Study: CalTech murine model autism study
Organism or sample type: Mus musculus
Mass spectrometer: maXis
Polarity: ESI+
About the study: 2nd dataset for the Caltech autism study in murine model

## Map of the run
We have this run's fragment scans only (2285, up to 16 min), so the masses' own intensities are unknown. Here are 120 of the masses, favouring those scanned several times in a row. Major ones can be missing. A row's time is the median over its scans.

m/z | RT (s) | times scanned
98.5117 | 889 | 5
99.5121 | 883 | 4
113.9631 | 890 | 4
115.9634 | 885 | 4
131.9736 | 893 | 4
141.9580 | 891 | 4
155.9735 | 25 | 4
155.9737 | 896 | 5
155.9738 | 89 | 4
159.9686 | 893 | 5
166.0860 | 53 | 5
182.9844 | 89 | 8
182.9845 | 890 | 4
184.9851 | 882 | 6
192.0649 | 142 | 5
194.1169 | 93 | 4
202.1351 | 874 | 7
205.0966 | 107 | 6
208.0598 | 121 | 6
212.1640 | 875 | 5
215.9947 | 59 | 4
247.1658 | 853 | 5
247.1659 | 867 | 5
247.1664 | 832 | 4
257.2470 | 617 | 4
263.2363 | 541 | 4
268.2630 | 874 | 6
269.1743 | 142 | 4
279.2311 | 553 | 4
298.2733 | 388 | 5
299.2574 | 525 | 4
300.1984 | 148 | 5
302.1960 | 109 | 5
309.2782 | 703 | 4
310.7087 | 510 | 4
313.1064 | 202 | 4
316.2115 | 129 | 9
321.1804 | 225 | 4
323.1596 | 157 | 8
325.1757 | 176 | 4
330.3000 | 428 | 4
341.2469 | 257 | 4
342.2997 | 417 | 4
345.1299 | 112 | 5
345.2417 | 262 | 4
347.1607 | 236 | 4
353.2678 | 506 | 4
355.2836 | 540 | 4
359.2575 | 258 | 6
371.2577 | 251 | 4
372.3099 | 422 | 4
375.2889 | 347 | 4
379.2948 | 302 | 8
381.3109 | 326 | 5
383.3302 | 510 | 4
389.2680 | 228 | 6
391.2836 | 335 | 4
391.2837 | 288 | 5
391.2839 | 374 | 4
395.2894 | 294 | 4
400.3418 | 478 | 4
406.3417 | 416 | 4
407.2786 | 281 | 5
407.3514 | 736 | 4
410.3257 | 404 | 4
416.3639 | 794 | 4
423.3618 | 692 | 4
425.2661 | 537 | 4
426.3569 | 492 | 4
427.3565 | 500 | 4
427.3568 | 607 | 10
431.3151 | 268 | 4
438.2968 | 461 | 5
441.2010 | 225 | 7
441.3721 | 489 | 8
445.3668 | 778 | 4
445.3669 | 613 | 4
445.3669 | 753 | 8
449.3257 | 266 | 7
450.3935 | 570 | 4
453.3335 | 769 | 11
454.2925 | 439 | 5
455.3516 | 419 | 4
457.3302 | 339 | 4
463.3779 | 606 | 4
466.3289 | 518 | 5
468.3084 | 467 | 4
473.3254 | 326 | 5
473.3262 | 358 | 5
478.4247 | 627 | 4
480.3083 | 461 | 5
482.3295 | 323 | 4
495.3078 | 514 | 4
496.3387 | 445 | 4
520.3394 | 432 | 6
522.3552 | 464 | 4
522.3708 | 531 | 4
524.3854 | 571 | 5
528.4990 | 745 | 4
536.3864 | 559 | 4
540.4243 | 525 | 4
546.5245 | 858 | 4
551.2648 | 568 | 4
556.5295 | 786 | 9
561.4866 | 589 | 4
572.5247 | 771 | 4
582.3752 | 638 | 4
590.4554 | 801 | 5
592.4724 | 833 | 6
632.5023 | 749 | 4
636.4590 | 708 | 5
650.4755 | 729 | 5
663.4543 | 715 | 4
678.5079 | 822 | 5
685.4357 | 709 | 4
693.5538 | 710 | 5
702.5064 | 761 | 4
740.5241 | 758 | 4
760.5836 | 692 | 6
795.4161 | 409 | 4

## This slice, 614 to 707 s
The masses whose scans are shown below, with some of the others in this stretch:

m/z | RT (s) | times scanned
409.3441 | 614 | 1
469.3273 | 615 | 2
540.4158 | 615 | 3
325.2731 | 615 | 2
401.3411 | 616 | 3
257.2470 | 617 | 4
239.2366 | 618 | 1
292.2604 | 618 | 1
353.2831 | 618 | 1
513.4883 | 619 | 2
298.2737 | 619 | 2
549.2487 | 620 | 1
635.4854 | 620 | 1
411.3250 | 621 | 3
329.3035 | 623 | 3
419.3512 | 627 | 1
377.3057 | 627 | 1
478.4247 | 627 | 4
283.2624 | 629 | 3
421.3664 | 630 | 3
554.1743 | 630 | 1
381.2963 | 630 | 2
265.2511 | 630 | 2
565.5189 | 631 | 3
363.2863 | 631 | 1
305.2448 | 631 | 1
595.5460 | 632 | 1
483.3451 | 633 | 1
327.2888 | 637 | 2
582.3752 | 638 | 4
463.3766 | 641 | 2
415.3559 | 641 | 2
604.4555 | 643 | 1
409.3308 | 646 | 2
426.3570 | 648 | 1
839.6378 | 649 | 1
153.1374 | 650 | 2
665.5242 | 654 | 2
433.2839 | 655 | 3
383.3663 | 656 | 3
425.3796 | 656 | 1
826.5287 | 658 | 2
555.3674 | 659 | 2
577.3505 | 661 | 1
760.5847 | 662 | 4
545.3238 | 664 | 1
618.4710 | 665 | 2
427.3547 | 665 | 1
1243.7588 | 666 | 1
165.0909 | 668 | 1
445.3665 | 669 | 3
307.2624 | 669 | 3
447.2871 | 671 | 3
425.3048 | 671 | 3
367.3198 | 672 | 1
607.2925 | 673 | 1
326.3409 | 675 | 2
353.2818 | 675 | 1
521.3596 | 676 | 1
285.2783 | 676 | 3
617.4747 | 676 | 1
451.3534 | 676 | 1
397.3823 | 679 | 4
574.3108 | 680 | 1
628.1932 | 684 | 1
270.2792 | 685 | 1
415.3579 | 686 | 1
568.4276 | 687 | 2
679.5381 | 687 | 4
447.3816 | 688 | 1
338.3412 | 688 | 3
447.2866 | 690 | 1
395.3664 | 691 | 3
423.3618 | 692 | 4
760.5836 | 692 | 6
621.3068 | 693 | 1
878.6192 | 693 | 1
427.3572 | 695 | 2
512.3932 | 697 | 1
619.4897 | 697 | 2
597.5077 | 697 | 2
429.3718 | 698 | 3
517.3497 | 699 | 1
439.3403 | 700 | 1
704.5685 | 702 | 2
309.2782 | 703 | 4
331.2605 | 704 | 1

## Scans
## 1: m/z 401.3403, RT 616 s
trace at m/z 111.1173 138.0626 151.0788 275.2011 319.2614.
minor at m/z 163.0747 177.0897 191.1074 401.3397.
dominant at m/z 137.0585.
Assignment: The ion is C27H45O2+. Class: Prenol lipids.
Peak assignments:
137.0585: C8H9O2+
163.0747: C10H11O2+
177.0897: C11H13O2+
401.3397: precursor

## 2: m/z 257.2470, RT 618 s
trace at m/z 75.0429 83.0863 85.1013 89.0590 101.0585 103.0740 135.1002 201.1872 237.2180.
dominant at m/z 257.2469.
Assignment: The ion is C16H33O2+. Possibly formed in the source.
Peak assignments:
75.0429: C3H7O2+ (C13H26 lost)
85.1013: C6H13+ (C10H20O2 lost)
101.0585: C5H9O2+ (C11H24 lost)
103.0740: C5H11O2+ (C11H22 lost)
257.2469: precursor

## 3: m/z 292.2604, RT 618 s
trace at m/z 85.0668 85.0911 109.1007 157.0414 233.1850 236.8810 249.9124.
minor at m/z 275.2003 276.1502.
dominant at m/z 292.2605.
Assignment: Tentative composition C17H35NNaO+. This ion alone may not settle the call.

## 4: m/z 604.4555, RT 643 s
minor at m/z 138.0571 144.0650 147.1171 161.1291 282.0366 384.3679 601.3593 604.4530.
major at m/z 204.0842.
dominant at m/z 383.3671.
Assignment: Tentative composition C36H62NO6+.

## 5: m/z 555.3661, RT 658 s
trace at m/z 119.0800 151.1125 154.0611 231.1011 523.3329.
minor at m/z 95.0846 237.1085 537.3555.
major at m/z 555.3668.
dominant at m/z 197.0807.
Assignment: The ion is C34H51O6+.
Peak assignments:
95.0846: C7H11+
197.0807: C10H13O4+
231.1011: C14H15O3+
537.3555: C34H49O5+ (H2O lost)
555.3668: precursor

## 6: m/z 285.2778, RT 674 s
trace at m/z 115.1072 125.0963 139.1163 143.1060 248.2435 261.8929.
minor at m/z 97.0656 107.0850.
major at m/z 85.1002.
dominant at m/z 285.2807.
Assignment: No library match. No confident formula. By mass alone: 143.1060 C8H15O2+, 85.1002 C6H13+.

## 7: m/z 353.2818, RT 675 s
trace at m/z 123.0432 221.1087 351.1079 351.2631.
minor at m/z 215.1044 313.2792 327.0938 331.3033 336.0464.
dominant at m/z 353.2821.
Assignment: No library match. No confident formula. By mass alone: 123.0432 C7H7O2+.

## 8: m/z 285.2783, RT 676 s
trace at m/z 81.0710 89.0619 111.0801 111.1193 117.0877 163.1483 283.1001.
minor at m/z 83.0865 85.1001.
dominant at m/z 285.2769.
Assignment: Likely formula C18H36O2 ([M+H]+, ion C18H37O2+).

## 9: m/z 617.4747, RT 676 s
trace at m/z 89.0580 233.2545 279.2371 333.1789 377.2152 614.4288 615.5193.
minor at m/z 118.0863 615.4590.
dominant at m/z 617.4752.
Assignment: Tentative composition C36H66NaO6+. This ion alone may not settle the call.

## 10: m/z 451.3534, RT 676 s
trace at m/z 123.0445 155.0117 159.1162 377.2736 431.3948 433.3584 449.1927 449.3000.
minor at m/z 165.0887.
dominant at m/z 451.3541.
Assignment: The ion is C29H48NaO2+. This ion alone may not settle the call.

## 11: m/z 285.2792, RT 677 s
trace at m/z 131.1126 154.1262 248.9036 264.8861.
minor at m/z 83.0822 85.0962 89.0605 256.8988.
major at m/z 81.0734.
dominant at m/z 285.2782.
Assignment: The ion is C18H37O2+. A better scan would help confirm this.

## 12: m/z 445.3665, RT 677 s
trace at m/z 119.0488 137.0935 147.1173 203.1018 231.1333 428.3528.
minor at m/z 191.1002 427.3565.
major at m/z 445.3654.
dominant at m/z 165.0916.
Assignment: Likely formula C29H48O3 ([M+H]+, ion C29H49O3+).

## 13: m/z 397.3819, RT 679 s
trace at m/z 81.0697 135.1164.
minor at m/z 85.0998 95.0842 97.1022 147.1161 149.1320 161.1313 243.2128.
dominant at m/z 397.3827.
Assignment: The ion is C29H49+.

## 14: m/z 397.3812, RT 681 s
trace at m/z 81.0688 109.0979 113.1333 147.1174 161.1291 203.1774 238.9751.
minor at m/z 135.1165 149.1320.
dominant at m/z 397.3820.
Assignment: Tentative composition C29H49+.

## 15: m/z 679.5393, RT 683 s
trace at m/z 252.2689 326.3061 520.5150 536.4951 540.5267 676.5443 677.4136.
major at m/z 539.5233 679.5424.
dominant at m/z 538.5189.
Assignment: Tentatively the lipid PE-Cer 34:0;O3 (C36H75N2O7P, [M+H]+).

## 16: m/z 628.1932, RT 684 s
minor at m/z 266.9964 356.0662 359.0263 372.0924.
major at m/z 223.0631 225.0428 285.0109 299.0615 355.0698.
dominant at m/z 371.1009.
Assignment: Reads as siloxane background ion. A better scan would help confirm this.

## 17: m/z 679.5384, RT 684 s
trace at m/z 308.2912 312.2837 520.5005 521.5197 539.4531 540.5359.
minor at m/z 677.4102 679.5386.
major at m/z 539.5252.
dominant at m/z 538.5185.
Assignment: Tentatively the lipid PE-Cer 34:0;O3 (C36H75N2O7P, [M+H]+). A better scan would help confirm this.
Peak assignments:
538.5185: C34H68NO3+ (C2H8NO4P lost)
539.4531: C28H64N2O5P+ (C8H12O2 lost)
679.5386: precursor

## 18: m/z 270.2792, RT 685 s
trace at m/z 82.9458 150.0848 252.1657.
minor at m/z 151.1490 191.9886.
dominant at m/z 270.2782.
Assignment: Tentative composition C17H36NO+. A better scan would help confirm this.

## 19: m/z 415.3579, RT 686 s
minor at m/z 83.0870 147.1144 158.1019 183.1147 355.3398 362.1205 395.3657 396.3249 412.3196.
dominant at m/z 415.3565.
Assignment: Tentative composition C28H47O2+. A better scan would help confirm this.

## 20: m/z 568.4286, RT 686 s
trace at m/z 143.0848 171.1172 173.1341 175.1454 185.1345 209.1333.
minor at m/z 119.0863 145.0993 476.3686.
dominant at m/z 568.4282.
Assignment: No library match. No confident formula. By mass alone: 143.0848 C11H11+.

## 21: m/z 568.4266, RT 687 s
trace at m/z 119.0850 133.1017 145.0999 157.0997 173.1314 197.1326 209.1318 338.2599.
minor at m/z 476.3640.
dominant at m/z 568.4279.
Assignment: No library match. No confident formula. By mass alone: 173.1314 C13H17+, 145.0999 C11H13+, 119.0850 C9H11+.

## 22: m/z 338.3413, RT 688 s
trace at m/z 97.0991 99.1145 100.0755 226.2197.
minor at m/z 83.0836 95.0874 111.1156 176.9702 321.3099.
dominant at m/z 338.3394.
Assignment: Tentative composition C22H44NO+.

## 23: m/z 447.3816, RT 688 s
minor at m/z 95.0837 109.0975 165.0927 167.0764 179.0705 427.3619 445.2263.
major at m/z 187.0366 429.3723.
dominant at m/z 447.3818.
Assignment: Likely formula C29H50O3 ([M+H]+, ion C29H51O3+).

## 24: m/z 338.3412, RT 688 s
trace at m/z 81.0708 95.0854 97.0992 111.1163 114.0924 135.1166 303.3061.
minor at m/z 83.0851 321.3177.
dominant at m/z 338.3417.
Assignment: Likely the lipid FA 22:1 amide (C22H43NO, [M+H]+).

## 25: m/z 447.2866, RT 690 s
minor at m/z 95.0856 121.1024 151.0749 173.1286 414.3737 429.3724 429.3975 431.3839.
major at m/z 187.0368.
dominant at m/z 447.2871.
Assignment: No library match. No confident formula. By mass alone: 151.0749 C9H11O2+, 95.0856 C7H11+.

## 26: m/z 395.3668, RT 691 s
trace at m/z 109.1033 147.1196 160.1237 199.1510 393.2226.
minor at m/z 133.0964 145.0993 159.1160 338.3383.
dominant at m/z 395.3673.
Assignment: Tentative composition C29H47+.

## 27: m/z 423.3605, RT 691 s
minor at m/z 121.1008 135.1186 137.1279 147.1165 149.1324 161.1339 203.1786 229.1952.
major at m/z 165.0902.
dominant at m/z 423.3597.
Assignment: The ion is C30H47O+. A better scan would help confirm this.

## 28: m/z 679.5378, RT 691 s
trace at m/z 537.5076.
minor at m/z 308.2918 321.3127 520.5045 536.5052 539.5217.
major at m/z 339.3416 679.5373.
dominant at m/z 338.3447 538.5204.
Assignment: Likely the lipid PE-Cer 34:0;O3 (C36H75N2O7P, [M+H]+).

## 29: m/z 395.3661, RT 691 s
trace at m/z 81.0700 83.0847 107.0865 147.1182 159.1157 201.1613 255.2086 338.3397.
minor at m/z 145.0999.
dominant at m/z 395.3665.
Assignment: The ion is C29H47+.

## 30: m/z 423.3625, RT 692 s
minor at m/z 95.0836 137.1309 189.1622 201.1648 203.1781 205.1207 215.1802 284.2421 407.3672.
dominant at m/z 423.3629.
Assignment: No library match. No confident formula.

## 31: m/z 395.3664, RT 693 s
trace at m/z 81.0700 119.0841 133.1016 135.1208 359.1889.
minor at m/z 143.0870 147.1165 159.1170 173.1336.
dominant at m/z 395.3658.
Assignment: Tentative composition C29H47+.

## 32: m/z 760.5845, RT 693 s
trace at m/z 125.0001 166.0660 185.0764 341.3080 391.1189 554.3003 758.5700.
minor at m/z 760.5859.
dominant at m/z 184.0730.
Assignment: Lipid: PC 34:1 (C42H82NO8P, [M+H]+).
Peak assignments:
184.0730: C5H15NO4P+
760.5859: precursor

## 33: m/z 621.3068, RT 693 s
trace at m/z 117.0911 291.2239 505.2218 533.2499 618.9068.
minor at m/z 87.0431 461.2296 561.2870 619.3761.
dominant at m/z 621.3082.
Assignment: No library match. No confident formula. By mass alone: 87.0431 C4H7O2+.

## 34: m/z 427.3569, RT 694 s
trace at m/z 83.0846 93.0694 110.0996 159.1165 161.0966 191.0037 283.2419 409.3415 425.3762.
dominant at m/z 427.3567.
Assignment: Tentative composition C29H47O2+.

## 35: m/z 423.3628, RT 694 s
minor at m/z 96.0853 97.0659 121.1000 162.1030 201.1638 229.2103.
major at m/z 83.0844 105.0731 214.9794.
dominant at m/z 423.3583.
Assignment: Tentative composition C30H47O+. A better scan would help confirm this. Some main peaks are unassigned, so the spectrum may be mixed.

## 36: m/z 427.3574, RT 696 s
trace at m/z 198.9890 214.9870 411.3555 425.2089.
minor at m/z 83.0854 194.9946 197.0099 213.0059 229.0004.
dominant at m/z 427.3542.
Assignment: Tentative composition C29H47O2+. A better scan would help confirm this.

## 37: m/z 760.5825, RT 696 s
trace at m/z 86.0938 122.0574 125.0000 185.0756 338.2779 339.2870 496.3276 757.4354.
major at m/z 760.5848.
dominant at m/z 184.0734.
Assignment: Fragments are those of a phosphatidylcholine. Mass fits PC 34:1, C42H82NO8P, as [M+H]+. Sum composition; the individual chains are not resolved.
Peak assignments:
125.0000: C2H6O4P+
339.2870: C21H39O3+
760.5848: precursor

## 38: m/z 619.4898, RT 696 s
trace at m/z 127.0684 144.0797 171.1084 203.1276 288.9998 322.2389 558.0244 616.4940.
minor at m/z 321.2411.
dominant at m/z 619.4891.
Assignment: Tentative composition C36H68NaO6+. A better scan would help confirm this.

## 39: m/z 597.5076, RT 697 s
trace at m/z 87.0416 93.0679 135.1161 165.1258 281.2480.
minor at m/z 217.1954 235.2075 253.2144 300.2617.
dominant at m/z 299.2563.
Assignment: Tentative composition C36H69O6+. This ion alone may not settle the call.
Peak assignments:
135.1161: C10H15+
165.1258: C11H17O+
253.2144: C16H29O2+
299.2563: C18H35O3+

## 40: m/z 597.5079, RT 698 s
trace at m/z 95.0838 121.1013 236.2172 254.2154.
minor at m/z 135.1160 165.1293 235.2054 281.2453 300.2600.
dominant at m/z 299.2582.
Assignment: Tentative composition C36H69O6+. This ion alone may not settle the call.

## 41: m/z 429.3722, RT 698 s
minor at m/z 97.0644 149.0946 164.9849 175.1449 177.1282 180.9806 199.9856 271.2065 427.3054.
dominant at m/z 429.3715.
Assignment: The ion is C29H49O2+. A better scan would help confirm this.

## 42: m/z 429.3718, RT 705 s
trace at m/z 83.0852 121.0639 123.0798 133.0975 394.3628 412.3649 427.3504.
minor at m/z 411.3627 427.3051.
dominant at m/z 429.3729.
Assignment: Tentative composition C29H49O2+.

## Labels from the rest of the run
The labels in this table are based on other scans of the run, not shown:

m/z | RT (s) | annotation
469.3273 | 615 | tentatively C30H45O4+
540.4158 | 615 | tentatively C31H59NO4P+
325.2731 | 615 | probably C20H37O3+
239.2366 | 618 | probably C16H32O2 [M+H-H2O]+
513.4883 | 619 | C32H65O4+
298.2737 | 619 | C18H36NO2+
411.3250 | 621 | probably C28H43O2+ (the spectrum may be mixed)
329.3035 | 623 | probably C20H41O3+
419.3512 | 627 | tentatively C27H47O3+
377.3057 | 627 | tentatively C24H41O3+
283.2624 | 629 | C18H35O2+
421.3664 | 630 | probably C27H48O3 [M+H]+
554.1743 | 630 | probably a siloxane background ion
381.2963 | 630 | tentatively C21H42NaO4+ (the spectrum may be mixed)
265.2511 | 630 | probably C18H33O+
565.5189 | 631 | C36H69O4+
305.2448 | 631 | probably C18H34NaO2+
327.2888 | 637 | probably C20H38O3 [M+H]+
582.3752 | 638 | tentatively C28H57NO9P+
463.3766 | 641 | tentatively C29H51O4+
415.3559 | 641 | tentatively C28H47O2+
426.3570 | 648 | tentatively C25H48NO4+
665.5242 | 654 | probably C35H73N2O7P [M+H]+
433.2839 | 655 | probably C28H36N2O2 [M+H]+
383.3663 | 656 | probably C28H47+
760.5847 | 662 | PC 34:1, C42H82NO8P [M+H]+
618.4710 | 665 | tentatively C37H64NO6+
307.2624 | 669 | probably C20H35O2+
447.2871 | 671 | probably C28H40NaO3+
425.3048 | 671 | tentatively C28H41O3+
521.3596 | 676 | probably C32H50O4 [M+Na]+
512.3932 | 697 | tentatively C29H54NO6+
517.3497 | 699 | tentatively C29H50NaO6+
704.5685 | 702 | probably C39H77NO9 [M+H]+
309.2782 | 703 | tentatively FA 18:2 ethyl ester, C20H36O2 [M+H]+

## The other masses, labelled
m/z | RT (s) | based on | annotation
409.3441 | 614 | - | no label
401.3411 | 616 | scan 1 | C27H45O2+
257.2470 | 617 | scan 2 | C16H33O2+
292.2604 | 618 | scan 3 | tentatively C17H35NNaO+
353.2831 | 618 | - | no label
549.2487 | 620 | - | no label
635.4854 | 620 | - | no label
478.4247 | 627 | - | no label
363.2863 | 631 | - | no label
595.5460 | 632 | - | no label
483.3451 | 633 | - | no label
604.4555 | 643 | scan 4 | tentatively C36H62NO6+
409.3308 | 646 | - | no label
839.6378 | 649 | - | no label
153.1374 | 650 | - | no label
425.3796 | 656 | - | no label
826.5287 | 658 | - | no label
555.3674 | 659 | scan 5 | C34H51O6+
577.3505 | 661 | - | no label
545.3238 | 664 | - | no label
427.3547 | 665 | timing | probably [M+H-H2O]+ of the molecule that gives 445.3665 (C29H48O3)
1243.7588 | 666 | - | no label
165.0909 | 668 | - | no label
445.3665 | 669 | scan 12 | probably C29H48O3 [M+H]+
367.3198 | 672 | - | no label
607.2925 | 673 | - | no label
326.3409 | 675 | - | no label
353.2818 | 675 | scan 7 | no label
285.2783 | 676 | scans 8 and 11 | probably C18H36O2 [M+H]+
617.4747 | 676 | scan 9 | tentatively C36H66NaO6+
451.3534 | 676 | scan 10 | probably C29H48NaO2+
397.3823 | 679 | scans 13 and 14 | probably C29H49+
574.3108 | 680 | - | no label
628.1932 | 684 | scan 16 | probably a siloxane background ion
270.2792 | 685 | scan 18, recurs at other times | tentatively C17H36NO+ (perhaps background, or a peak's tail)
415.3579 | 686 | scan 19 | tentatively C28H47O2+
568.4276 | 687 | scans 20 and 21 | no label
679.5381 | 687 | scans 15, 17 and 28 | likely PE-Cer 34:0;O3, C36H75N2O7P [M+H]+
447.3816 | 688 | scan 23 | probably C29H50O3 [M+H]+
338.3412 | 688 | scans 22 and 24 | likely FA 22:1 amide, C22H43NO [M+H]+, usually a lab contaminant
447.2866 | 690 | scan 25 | no label
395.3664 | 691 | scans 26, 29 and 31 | tentatively C29H47+
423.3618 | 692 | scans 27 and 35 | probably C30H47O+
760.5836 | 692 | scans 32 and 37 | PC 34:1, C42H82NO8P [M+H]+
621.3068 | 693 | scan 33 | no label
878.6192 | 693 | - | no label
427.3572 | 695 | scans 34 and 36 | tentatively C29H47O2+
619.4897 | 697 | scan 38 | tentatively C36H68NaO6+
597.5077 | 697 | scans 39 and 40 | tentatively C36H69O6+
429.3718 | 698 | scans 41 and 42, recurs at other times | probably C29H49O2+ (perhaps background, or a peak's tail)
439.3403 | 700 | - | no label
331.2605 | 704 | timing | probably [M+Na]+ of the molecule that gives 309.2782 (tentatively FA 18:2 ethyl ester)

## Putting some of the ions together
- At 669 s, 2 masses probably come from one molecule, C29H48O3: 445.3665 [M+H]+ and 427.3547 [M+H-H2O]+.
- At 703 s, 2 masses probably come from one molecule, tentatively FA 18:2 ethyl ester (C20H36O2): 309.2782 [M+H]+ and 331.2605 [M+Na]+.